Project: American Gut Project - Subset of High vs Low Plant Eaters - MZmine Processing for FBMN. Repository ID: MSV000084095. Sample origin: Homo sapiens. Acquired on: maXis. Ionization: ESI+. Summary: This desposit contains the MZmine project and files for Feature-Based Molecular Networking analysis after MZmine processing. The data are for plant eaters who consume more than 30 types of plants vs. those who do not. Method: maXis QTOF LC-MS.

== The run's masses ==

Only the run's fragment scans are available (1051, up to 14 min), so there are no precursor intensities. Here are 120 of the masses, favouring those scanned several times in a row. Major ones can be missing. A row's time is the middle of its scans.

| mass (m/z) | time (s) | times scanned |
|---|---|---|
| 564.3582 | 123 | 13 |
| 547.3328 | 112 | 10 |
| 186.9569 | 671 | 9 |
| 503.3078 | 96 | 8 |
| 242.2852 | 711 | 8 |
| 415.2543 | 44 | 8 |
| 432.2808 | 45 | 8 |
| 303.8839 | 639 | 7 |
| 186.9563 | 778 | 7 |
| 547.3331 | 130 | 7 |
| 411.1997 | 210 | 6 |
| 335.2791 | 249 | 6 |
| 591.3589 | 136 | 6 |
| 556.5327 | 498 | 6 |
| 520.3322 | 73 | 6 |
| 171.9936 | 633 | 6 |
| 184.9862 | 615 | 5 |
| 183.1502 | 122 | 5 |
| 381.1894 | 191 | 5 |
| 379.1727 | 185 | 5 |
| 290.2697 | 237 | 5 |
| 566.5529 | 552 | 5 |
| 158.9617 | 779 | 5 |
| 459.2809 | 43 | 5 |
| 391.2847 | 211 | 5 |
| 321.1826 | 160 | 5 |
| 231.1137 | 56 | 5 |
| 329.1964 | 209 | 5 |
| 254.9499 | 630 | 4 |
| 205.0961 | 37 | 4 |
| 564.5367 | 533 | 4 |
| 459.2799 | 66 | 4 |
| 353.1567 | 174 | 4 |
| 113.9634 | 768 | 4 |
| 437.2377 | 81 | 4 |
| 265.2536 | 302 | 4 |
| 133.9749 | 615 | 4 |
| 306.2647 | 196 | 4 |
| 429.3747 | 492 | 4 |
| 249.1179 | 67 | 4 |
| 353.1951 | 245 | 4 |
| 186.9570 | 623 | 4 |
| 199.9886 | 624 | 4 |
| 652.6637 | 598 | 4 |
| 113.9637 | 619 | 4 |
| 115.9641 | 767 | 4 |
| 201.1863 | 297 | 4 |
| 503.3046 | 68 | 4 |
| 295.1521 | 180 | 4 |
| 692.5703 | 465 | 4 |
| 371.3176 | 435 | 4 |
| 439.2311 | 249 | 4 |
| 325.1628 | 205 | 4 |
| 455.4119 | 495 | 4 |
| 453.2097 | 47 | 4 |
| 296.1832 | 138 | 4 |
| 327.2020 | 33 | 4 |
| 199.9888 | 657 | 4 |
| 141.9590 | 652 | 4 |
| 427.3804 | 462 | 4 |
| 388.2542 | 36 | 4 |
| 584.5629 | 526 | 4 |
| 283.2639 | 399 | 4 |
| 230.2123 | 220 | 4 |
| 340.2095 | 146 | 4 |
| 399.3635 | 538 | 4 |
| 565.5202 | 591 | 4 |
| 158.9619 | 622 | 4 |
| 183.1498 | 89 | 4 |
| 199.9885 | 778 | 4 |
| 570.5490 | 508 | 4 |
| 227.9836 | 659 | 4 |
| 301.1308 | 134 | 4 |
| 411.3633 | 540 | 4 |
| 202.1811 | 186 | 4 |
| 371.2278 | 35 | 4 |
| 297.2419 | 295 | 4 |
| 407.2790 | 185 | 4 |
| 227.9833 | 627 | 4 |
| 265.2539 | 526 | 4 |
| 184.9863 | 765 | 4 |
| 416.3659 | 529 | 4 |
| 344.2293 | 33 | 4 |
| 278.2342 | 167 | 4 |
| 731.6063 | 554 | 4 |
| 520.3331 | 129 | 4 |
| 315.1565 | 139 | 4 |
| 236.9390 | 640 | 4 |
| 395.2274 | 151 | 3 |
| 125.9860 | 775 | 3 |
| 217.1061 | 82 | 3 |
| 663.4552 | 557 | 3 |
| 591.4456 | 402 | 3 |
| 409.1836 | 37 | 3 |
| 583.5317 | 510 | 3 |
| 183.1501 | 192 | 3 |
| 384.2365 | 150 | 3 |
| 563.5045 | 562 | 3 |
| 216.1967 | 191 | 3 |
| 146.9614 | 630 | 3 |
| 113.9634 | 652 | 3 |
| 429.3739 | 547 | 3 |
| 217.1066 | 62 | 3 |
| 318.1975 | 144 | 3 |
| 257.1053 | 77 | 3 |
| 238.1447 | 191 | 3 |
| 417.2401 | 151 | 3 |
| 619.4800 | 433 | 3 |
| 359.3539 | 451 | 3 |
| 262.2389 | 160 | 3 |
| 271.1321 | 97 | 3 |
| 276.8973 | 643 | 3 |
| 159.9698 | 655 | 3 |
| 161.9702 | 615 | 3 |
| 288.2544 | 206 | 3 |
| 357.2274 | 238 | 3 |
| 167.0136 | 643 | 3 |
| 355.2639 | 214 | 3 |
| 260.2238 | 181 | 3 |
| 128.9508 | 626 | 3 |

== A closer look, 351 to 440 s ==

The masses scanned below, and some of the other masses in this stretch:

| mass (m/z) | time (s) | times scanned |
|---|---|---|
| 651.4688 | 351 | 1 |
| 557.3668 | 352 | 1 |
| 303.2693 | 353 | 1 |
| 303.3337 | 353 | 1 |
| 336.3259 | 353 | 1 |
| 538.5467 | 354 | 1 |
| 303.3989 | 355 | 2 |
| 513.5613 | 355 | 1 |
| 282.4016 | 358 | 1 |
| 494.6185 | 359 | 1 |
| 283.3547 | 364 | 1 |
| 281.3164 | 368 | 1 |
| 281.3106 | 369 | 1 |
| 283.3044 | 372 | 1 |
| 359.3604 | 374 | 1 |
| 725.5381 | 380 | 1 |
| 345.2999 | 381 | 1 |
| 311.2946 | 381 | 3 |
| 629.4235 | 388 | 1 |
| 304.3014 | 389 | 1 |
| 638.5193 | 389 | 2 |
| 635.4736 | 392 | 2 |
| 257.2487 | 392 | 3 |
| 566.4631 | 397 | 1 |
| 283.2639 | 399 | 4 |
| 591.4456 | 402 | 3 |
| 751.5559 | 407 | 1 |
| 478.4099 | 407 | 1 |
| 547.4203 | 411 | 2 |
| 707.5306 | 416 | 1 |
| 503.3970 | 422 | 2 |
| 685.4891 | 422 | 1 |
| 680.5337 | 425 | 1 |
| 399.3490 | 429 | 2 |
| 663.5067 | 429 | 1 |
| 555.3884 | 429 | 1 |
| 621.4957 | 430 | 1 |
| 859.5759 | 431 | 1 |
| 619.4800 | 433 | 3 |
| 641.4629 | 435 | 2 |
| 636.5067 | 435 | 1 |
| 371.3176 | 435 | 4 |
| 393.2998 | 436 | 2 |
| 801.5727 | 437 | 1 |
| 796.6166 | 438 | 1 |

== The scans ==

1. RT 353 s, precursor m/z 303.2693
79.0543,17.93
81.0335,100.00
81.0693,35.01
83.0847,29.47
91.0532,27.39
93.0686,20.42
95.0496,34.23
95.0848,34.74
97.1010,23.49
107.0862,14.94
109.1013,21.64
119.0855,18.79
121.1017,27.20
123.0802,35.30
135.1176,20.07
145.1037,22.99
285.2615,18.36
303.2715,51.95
Ion formula C21H35O+; adduct and structure open. (p = 1.00).
Peak assignments: m/z 303.2715 precursor; m/z 135.1176 C10H15+; m/z 123.0802 C8H11O+; m/z 121.1017 C9H13+; m/z 119.0855 C9H11+; m/z 109.1013 C8H13+; m/z 107.0862 C8H11+; m/z 97.1010 C7H13+; m/z 95.0848 C7H11+; m/z 95.0496 C6H7O+; m/z 93.0686 C7H9+; m/z 91.0532 C7H7+; m/z 83.0847 C6H11+; m/z 81.0693 C6H9+; m/z 81.0335 C5H5O+; m/z 79.0543 C6H7+
Chance of each structure for C21H34O [M+H]+: 2-[(8Z,11Z)-heptadeca-8,11-dienyl]furan, CCCCCC=CCC=CCCCCCCCc1ccco1 (0.11); other (0.89)

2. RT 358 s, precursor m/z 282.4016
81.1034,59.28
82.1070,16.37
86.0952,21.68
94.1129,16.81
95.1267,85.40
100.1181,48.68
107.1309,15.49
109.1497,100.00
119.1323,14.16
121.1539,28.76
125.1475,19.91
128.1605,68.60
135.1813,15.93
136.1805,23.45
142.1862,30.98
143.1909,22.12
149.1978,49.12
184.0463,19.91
No confident match or formula.

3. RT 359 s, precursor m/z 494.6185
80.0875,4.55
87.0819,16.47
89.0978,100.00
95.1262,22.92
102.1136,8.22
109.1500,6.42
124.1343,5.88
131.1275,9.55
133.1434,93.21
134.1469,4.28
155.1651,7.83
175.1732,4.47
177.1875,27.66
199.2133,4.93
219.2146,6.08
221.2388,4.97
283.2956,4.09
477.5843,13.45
Fragments with one fitting formula: 133.1434 C5H17N4+, 87.0819 C5H11O+.

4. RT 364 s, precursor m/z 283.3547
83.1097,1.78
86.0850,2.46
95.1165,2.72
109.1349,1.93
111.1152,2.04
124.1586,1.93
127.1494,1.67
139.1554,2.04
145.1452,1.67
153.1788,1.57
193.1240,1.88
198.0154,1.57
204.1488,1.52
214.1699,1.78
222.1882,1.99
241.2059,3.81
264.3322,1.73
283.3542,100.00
Unassigned.

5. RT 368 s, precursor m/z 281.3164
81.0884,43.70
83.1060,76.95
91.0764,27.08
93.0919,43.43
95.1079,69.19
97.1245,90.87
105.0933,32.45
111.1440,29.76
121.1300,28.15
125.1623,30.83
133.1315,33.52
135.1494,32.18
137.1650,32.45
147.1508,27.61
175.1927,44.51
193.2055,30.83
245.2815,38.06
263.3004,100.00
Unassigned.

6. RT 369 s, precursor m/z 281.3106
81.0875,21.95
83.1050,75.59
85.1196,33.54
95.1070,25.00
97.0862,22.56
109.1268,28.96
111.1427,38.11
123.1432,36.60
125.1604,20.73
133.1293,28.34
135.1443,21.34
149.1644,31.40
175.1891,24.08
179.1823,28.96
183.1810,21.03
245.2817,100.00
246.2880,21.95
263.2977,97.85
Precursor loses H2O to 263.2977.

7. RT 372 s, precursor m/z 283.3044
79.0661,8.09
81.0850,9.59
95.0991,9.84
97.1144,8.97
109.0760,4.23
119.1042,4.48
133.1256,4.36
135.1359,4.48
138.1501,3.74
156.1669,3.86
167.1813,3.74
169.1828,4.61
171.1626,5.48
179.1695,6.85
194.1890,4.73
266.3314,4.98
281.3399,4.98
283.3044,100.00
Not annotated.

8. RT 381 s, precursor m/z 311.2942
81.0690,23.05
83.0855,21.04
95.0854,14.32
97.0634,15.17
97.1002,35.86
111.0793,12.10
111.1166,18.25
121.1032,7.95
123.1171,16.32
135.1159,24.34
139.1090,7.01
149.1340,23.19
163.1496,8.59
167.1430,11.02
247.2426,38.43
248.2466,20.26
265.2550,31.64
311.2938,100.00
Lipid FA 18:1 ethyl ester (C20H38O2, [M+H]+), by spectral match.
Peak assignments: m/z 311.2938 precursor; m/z 265.2550 C18H33O+; m/z 247.2426 C18H31+; m/z 167.1430 C11H19O+; m/z 163.1496 C12H19+; m/z 149.1340 C11H17+; m/z 135.1159 C10H15+; m/z 123.1171 C9H15+; m/z 111.1166 C8H15+; m/z 111.0793 C7H11O+; m/z 97.1002 C7H13+; m/z 97.0634 C6H9O+; m/z 95.0854 C7H11+; m/z 83.0855 C6H11+; m/z 81.0690 C6H9+

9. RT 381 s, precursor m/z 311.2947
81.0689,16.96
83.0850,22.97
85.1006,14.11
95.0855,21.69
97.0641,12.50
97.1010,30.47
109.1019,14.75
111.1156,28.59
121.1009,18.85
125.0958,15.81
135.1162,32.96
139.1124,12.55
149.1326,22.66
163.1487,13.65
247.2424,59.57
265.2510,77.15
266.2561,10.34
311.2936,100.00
C20H38O2, seen as [M+H]+: FA 18:1 ethyl ester.
Peak assignments: m/z 311.2936 precursor; m/z 265.2510 C18H33O+; m/z 247.2424 C18H31+; m/z 163.1487 C12H19+; m/z 149.1326 C11H17+; m/z 139.1124 C9H15O+; m/z 135.1162 C10H15+; m/z 125.0958 C8H13O+; m/z 121.1009 C9H13+; m/z 111.1156 C8H15+; m/z 109.1019 C8H13+; m/z 97.1010 C7H13+; m/z 97.0641 C6H9O+; m/z 95.0855 C7H11+; m/z 85.1006 C6H13+; m/z 83.0850 C6H11+; m/z 81.0689 C6H9+

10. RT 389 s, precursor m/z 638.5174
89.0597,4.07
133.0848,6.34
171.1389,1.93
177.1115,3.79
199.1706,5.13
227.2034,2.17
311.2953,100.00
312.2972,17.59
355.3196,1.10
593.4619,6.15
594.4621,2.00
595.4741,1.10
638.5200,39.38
Likely CCCCCCCCCCCCCCCCCC(=O)OCCOCCOCCOCCOCCOCCOCCOCC or a close isomer (C34H68O9, [M+NH4]+). (p = 0.74).
Peak assignments: m/z 638.5200 precursor; m/z 593.4619 C32H65O9+; m/z 311.2953 C20H39O2+; m/z 199.1706 C12H23O2+

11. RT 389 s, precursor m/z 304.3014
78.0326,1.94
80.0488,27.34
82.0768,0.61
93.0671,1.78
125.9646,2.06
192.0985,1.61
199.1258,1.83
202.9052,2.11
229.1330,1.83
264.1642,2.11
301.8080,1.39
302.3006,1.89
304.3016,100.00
Ion formula C21H38N+; adduct and structure open. (p = 0.92).
Peak assignments: m/z 304.3016 precursor; m/z 80.0488 C5H6N+; m/z 78.0326 C5H4N+

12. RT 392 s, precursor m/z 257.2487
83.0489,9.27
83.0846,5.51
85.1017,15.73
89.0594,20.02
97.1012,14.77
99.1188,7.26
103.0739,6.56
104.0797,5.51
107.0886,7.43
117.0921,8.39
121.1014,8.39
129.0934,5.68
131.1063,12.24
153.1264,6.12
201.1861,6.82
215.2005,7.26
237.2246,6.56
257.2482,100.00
Ion formula C16H33O2+; adduct and structure open. (p = 0.99). Likely class: Fatty Acyls.
Peak assignments: m/z 257.2482 precursor; m/z 215.2005 C13H27O2+; m/z 201.1861 C12H25O2+; m/z 131.1063 C7H15O2+; m/z 121.1014 C9H13+; m/z 117.0921 C6H13O2+; m/z 97.1012 C7H13+; m/z 85.1017 C6H13+; m/z 83.0846 C6H11+; m/z 83.0489 C5H7O+
Chance of each structure for C16H32O2 [M+H]+: Methyl pentadecanoate, CCCCCCCCCCCCCCC(=O)OC (0.25); other (0.75)

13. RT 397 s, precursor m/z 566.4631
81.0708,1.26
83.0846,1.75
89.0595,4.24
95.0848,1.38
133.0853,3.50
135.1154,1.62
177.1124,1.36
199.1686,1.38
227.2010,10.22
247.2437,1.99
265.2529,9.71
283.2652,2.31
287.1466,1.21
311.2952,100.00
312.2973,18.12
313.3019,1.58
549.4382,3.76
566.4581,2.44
Likely CCCCCCCCCCCCCCCCCC(=O)OCCOCCOCCOCCOCCOCCO or a close isomer (C30H60O8, [M+NH4]+). (p = 0.70).
Peak assignments: m/z 566.4581 precursor; m/z 311.2952 C20H39O2+; m/z 265.2529 C18H33O+; m/z 227.2010 C14H27O2+

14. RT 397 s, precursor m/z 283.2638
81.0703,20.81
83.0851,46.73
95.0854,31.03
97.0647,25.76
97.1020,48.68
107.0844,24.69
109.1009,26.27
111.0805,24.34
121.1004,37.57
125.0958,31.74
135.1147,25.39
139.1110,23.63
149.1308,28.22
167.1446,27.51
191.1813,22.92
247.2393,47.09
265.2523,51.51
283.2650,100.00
Ion formula C18H35O2+; adduct and structure open. Possibly formed in the source. (p = 1.00).
Peak assignments: m/z 283.2650 precursor; m/z 265.2523 C18H33O+; m/z 167.1446 C11H19O+; m/z 139.1110 C9H15O+; m/z 125.0958 C8H13O+; m/z 121.1004 C9H13+; m/z 111.0805 C7H11O+; m/z 109.1009 C8H13+; m/z 107.0844 C8H11+; m/z 97.1020 C7H13+; m/z 97.0647 C6H9O+; m/z 95.0854 C7H11+; m/z 83.0851 C6H11+; m/z 81.0703 C6H9+

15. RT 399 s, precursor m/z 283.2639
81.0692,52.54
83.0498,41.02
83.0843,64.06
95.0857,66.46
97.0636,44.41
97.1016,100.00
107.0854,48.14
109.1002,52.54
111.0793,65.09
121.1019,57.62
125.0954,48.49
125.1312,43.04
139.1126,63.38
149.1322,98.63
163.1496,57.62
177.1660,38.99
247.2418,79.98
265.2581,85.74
Ion formula C18H35O2+; adduct and structure open. Possibly formed in the source. (p = 1.00).
Peak assignments: m/z 247.2418 C18H31+; m/z 149.1322 C11H17+; m/z 139.1126 C9H15O+; m/z 125.1312 C9H17+; m/z 125.0954 C8H13O+; m/z 121.1019 C9H13+; m/z 111.0793 C7H11O+; m/z 109.1002 C8H13+; m/z 107.0854 C8H11+; m/z 97.1016 C7H13+; m/z 97.0636 C6H9O+; m/z 95.0857 C7H11+; m/z 83.0843 C6H11+; m/z 83.0498 C5H7O+; m/z 81.0692 C6H9+

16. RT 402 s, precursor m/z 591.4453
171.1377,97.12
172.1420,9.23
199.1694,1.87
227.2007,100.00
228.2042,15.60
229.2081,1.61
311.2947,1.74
Likely CCCCCCCCCCCC(=O)OCCOCCOCCOCCOCCOCCOC(=O)CCCCCCC or a close isomer (C32H62O9, [M+H]+). (p = 0.73).
Peak assignments: m/z 227.2007 C14H27O2+; m/z 171.1377 C10H19O2+

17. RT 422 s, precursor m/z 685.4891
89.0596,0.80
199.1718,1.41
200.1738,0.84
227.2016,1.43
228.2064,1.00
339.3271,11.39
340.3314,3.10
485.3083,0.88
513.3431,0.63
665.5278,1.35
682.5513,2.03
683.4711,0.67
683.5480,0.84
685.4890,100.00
Tentatively CCCCCCCCCCCC(=O)OCCOCCOCCOCCOCCOCCOCCOC(=O)CCCCCCCCC or a related isomer (C36H70O10, [M+Na]+). (p = 0.64).
Peak assignments: m/z 685.4890 precursor; m/z 513.3431 C26H50NaO8+; m/z 485.3083 C24H46NaO8+; m/z 339.3271 C22H43O2+; m/z 227.2016 C14H27O2+

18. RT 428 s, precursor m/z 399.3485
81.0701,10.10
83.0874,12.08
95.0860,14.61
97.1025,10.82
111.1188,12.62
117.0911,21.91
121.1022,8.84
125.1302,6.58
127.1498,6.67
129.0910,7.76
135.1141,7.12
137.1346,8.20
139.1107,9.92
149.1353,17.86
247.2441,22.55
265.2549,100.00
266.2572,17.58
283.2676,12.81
Candidate ion formulas, none certain: C24H47O4+, score 0.58. Top candidate: [M+H]+ of C24H46O4. Assuming C24H47O4+: peaks explained: 265.2549 C18H33O+, 139.1107 C9H15O+, 129.0910 C7H13O2+, 121.1022 C9H13+, 117.0911 C6H13O2+, 97.1025 C7H13+, 95.0860 C7H11+, 81.0701 C6H9+.

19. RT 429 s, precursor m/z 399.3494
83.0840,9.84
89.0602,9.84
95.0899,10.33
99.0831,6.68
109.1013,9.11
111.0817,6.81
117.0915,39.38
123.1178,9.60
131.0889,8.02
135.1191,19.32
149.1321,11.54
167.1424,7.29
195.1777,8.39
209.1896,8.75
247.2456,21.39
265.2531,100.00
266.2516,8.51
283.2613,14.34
C24H47O4+; most likely C24H46O4 as [M+H]+. No structure assigned. (p = 0.93).
Peak assignments: m/z 283.2613 C18H35O2+; m/z 265.2531 C18H33O+; m/z 209.1896 C14H25O+; m/z 167.1424 C11H19O+; m/z 149.1321 C11H17+; m/z 123.1178 C9H15+; m/z 117.0915 C6H13O2+; m/z 111.0817 C7H11O+; m/z 109.1013 C8H13+
Chance of each structure for C24H46O4 [M+H]+: 9-hexanoyloxyoctadecanoic acid, CCCCCCCCCC(CCCCCCCC(=O)O)OC(=O)CCCCC (0.13); 12-hexanoyloxyoctadecanoic acid, CCCCCCC(CCCCCCCCCCC(=O)O)OC(=O)CCCCC (0.09); 2,2-bis(hydroxymethyl)butyl (Z)-octadec-9-enoate, CCCCCCCCC=CCCCCCCCC(=O)OCC(CC)(CO)CO (0.03); other (0.75)

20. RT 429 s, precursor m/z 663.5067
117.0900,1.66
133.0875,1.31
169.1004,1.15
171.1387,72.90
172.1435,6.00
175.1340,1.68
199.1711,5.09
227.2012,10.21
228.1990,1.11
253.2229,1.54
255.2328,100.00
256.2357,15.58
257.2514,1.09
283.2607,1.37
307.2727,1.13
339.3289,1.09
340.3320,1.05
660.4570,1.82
Ion formula C36H71O10+; adduct and structure open. Another ion of the same compound would help confirm this. (p = 0.95).
Peak assignments: m/z 255.2328 C16H31O2+; m/z 227.2012 C14H27O2+; m/z 199.1711 C12H23O2+; m/z 171.1387 C10H19O2+

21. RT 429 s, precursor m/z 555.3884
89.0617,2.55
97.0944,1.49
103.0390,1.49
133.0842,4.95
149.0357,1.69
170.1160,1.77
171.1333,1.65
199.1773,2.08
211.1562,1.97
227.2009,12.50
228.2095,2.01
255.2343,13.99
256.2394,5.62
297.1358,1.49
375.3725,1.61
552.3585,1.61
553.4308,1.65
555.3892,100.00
Fragments with one fitting formula: 103.0390 C4H7O3+.

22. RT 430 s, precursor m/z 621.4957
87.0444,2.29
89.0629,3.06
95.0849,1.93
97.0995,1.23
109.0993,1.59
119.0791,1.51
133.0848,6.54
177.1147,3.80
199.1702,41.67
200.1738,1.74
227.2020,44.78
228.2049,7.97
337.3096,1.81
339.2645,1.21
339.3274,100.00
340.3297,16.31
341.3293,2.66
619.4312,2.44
C34H69O9+; most likely C34H68O9 as [M+H]+. No structure assigned. (p = 0.97). Likely class: Fatty Acyls.
Peak assignments: m/z 339.3274 C22H43O2+; m/z 227.2020 C14H27O2+; m/z 199.1702 C12H23O2+
Chance of each structure for C34H68O9 [M+H]+: CCCCCCCCCCCCCCCCCCCC(=O)OCCOCCOCCOCCOCCOCCOCCO (in silico) (0.19); other (0.81)

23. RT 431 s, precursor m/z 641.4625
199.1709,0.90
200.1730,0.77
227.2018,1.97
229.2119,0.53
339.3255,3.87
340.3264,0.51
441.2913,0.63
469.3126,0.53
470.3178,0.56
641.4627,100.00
Tentatively CCCCCCCCCCCC(=O)OCCOCCOCCOCCOCCOCCOC(=O)CCCCCCCCC or a related isomer (C34H66O9, [M+Na]+). (p = 0.60).
Peak assignments: m/z 641.4627 precursor; m/z 469.3126 C24H46NaO7+; m/z 339.3255 C22H43O2+; m/z 227.2018 C14H27O2+; m/z 199.1709 C12H23O2+

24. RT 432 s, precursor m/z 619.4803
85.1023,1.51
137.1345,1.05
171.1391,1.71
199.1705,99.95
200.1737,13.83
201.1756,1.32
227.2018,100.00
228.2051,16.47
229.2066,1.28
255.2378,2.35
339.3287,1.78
Elutes with scan 23, and together they fit one molecule, C34H66O9, as [M+Na]+ there and [M+H]+ here. So this ion is probably C34H67O9+.
Peak assignments: m/z 227.2018 C14H27O2+; m/z 199.1705 C12H23O2+

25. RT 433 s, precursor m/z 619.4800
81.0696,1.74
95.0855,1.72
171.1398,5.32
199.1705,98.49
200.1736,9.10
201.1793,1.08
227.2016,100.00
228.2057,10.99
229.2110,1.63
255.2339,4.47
Elutes with scan 23, and together they fit one molecule, C34H66O9, as [M+Na]+ there and [M+H]+ here. The ion is then C34H67O9+.
Peak assignments: m/z 255.2339 C16H31O2+; m/z 227.2016 C14H27O2+; m/z 199.1705 C12H23O2+

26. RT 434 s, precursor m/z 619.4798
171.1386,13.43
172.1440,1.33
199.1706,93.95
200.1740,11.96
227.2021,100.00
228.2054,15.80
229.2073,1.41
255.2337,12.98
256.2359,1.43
Elutes with scan 23, and together they fit one molecule, C34H66O9, as [M+Na]+ there and [M+H]+ here. The ion is then C34H67O9+.
Peak assignments: m/z 255.2337 C16H31O2+; m/z 227.2021 C14H27O2+; m/z 199.1706 C12H23O2+; m/z 171.1386 C10H19O2+

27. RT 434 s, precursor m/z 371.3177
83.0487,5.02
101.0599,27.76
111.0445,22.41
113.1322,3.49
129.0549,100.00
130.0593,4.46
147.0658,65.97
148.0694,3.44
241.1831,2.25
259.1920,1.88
Di(2-ethylhexyl) adipate, C22H42O4, [M+H]+, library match (level 2). SMILES CCCCC(CC)COC(=O)CCCCC(=O)OCC(CC)CCCC.
Peak assignments: m/z 259.1920 C14H27O4+ (*OC(=O)CCCCC(=O)OCC(CC)CCCC); m/z 147.0658 C6H11O4+; m/z 129.0549 C6H9O3+; m/z 111.0445 C6H7O2+; m/z 101.0599 C5H9O2+

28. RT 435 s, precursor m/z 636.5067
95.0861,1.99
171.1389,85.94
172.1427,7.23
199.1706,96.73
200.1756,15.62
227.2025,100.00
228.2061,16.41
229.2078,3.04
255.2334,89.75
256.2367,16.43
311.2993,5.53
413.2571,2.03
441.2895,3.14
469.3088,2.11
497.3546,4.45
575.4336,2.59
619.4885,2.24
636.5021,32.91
Comes out with scan 23, and the two masses fit one molecule, C34H66O9, as [M+Na]+ there and [M+NH4]+ here. So this ion is probably C34H70NO9+.
Peak assignments: m/z 636.5021 precursor; m/z 255.2334 C16H31O2+; m/z 227.2025 C14H27O2+; m/z 199.1706 C12H23O2+; m/z 171.1389 C10H19O2+
Chance of each structure for C34H66O9 [M+NH4]+: CCCCCCCCCCCCCC(=O)OCCOCCOCCOCCOCCOCCOC(=O)CCCCCCC (in silico) (0.20); CCCCCCCCCCCC(=O)OCCOCCOCCOCCOCCOCCOC(=O)CCCCCCCCC (0.03); other (0.77)

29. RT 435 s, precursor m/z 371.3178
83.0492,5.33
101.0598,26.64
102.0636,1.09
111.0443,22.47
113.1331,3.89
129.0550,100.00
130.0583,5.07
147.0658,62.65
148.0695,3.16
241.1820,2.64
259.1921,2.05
Neutral formula C22H42O4 ([M+H]+); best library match Di(2-ethylhexyl) adipate, SMILES CCCCC(CC)COC(=O)CCCCC(=O)OCC(CC)CCCC.
Peak assignments: m/z 259.1921 C14H27O4+ (*OC(=O)CCCCC(=O)OCC(CC)CCCC); m/z 241.1820 C14H25O3+ (*C(=O)CCCCC(=O)OCC(CC)CCCC); m/z 147.0658 C6H11O4+; m/z 129.0550 C6H9O3+; m/z 111.0443 C6H7O2+; m/z 101.0598 C5H9O2+

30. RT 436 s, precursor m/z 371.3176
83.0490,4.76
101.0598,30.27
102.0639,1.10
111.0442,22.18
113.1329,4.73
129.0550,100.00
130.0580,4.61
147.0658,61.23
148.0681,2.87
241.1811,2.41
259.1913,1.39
[M+H]+, C22H42O4, C(CCC)C(CC)COC(=O)CCCCC(=O)OCC(CC)CCCC, Di(2-ethylhexyl) adipate [level 2].
Peak assignments: m/z 259.1913 C14H27O4+ (*OC(=O)CCCCC(=O)OCC(CC)CCCC); m/z 241.1811 C14H25O3+ (*C(=O)CCCCC(=O)OCC(CC)CCCC); m/z 147.0658 C6H11O4+; m/z 129.0550 C6H9O3+; m/z 111.0442 C6H7O2+; m/z 101.0598 C5H9O2+

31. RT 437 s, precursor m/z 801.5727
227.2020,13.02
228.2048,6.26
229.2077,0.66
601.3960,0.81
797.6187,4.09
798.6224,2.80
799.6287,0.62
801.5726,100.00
Tentatively CCCCCCCCCCCC(=O)OCCOCCOCCOCCOCCOCCOCCOCCOCCOC(=O)CCCCCCCCCCC or a related isomer (C42H82O12, [M+Na]+).

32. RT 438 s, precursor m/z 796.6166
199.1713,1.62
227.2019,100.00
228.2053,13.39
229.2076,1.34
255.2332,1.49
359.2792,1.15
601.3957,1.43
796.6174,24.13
Elutes with scan 31, and the two masses fit one molecule, C42H82O12, as [M+Na]+ there and [M+NH4]+ here. So this ion is probably C42H86NO12+.
Peak assignments: m/z 796.6174 precursor; m/z 227.2019 C14H27O2+
Chance of each structure for C42H82O12 [M+NH4]+: CCCCCCCCCCCC(=O)OCCOCCOCCOCCOCCOCCOCCOCCOCCOC(=O)CCCCCCCCCCC (0.52); CCCCCCCCCCCCCC(=O)OCCOCCOCCOCCOCCOCCOCCOCCOCCOC(=O)CCCCCCCCC (in silico) (0.03); other (0.45)

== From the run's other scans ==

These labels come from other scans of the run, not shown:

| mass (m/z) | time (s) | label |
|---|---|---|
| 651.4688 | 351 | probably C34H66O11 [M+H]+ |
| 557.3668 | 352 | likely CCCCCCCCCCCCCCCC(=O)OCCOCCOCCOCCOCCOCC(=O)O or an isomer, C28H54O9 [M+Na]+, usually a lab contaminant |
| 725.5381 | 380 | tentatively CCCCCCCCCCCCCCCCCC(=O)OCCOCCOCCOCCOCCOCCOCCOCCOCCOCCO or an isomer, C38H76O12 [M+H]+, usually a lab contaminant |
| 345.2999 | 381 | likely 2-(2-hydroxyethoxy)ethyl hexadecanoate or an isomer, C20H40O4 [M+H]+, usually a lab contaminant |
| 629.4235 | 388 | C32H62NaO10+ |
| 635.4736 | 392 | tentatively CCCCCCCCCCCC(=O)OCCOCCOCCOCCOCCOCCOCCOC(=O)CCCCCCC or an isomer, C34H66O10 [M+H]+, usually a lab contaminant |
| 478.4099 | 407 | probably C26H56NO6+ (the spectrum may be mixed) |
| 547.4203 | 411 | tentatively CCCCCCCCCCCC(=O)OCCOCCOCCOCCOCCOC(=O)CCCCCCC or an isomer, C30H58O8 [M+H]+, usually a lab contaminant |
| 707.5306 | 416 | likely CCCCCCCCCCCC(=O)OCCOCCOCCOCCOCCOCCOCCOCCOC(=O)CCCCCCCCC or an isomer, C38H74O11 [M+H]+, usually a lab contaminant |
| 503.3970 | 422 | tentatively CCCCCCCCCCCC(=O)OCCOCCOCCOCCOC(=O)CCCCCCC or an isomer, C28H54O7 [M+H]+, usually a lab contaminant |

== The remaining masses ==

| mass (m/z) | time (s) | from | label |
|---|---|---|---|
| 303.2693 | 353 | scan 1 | C21H35O+ |
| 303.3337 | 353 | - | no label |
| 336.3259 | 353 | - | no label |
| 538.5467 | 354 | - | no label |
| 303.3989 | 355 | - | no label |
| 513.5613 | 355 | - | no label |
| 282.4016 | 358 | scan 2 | no label |
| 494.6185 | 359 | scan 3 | no label |
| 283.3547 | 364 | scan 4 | no label |
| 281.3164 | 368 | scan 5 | no label |
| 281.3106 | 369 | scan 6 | no label |
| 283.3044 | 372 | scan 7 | no label |
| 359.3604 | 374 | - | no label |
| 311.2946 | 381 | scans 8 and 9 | putatively FA 18:1 ethyl ester, C20H38O2 [M+H]+ |
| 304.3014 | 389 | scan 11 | C21H38N+ |
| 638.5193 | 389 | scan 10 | likely CCCCCCCCCCCCCCCCCC(=O)OCCOCCOCCOCCOCCOCCOCCOCC or an isomer, C34H68O9 [M+NH4]+, usually a lab contaminant |
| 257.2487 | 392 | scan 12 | C16H33O2+ |
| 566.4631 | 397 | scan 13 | likely CCCCCCCCCCCCCCCCCC(=O)OCCOCCOCCOCCOCCOCCO or an isomer, C30H60O8 [M+NH4]+, usually a lab contaminant |
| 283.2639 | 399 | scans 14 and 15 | C18H35O2+ |
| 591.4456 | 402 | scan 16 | likely CCCCCCCCCCCC(=O)OCCOCCOCCOCCOCCOCCOC(=O)CCCCCCC or an isomer, C32H62O9 [M+H]+, usually a lab contaminant |
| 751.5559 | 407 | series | likely an ethoxylated polymer, one of a series 44.026 Da apart in neutral mass |
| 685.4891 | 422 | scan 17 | tentatively CCCCCCCCCCCC(=O)OCCOCCOCCOCCOCCOCCOCCOC(=O)CCCCCCCCC or an isomer, C36H70O10 [M+Na]+, usually a lab contaminant |
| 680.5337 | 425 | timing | probably [M+NH4]+ of the molecule that gives 685.4891 (C36H70O10), usually a lab contaminant |
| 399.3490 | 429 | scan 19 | probably C24H46O4 [M+H]+ |
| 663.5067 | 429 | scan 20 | probably C36H71O10+, in a PEG-type series, so probably a contaminant |
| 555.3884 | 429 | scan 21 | no label |
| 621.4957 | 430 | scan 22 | probably C34H68O9 [M+H]+ |
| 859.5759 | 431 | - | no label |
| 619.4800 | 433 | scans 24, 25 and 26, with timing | probably [M+H]+ of the molecule that gives 641.4629 (C34H66O9), usually a lab contaminant |
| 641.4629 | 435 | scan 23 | tentatively CCCCCCCCCCCC(=O)OCCOCCOCCOCCOCCOCCOC(=O)CCCCCCCCC or an isomer, C34H66O9 [M+Na]+, usually a lab contaminant |
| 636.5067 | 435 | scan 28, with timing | probably [M+NH4]+ of the molecule that gives 641.4629 (C34H66O9), usually a lab contaminant |
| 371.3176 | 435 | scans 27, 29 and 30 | putatively Di(2-ethylhexyl) adipate, C22H42O4 [M+H]+, usually a lab contaminant |
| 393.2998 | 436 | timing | probably [M+Na]+ of the molecule that gives 371.3176 (putatively Di(2-ethylhexyl) adipate), usually a lab contaminant |
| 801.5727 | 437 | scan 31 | tentatively CCCCCCCCCCCC(=O)OCCOCCOCCOCCOCCOCCOCCOCCOCCOC(=O)CCCCCCCCCCC or an isomer, C42H82O12 [M+Na]+, usually a lab contaminant |
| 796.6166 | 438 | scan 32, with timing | probably [M+NH4]+ of the molecule that gives 801.5727 (C42H82O12), usually a lab contaminant |

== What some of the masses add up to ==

- At 422 s, 2 masses probably come from one molecule, tentatively CCCCCCCCCCCC(=O)OCCOCCOCCOCCOCCOCCOCCOC(=O)CCCCCCCCC or an isomer (C36H70O10), usually a lab contaminant: 685.4891 [M+Na]+ and 680.5337 [M+NH4]+.
- At 435 s, 3 masses probably come from one molecule, tentatively CCCCCCCCCCCC(=O)OCCOCCOCCOCCOCCOCCOC(=O)CCCCCCCCC or an isomer (C34H66O9), usually a lab contaminant: 641.4629 [M+Na]+, 619.4800 [M+H]+ and 636.5067 [M+NH4]+.
- At 435 s, 2 masses probably come from one molecule, putatively Di(2-ethylhexyl) adipate (C22H42O4), usually a lab contaminant: 371.3176 [M+H]+ and 393.2998 [M+Na]+.
- At 437 s, 2 masses probably come from one molecule, tentatively CCCCCCCCCCCC(=O)OCCOCCOCCOCCOCCOCCOCCOCCOCCOC(=O)CCCCCCCCCCC or an isomer (C42H82O12), usually a lab contaminant: 801.5727 [M+Na]+ and 796.6166 [M+NH4]+.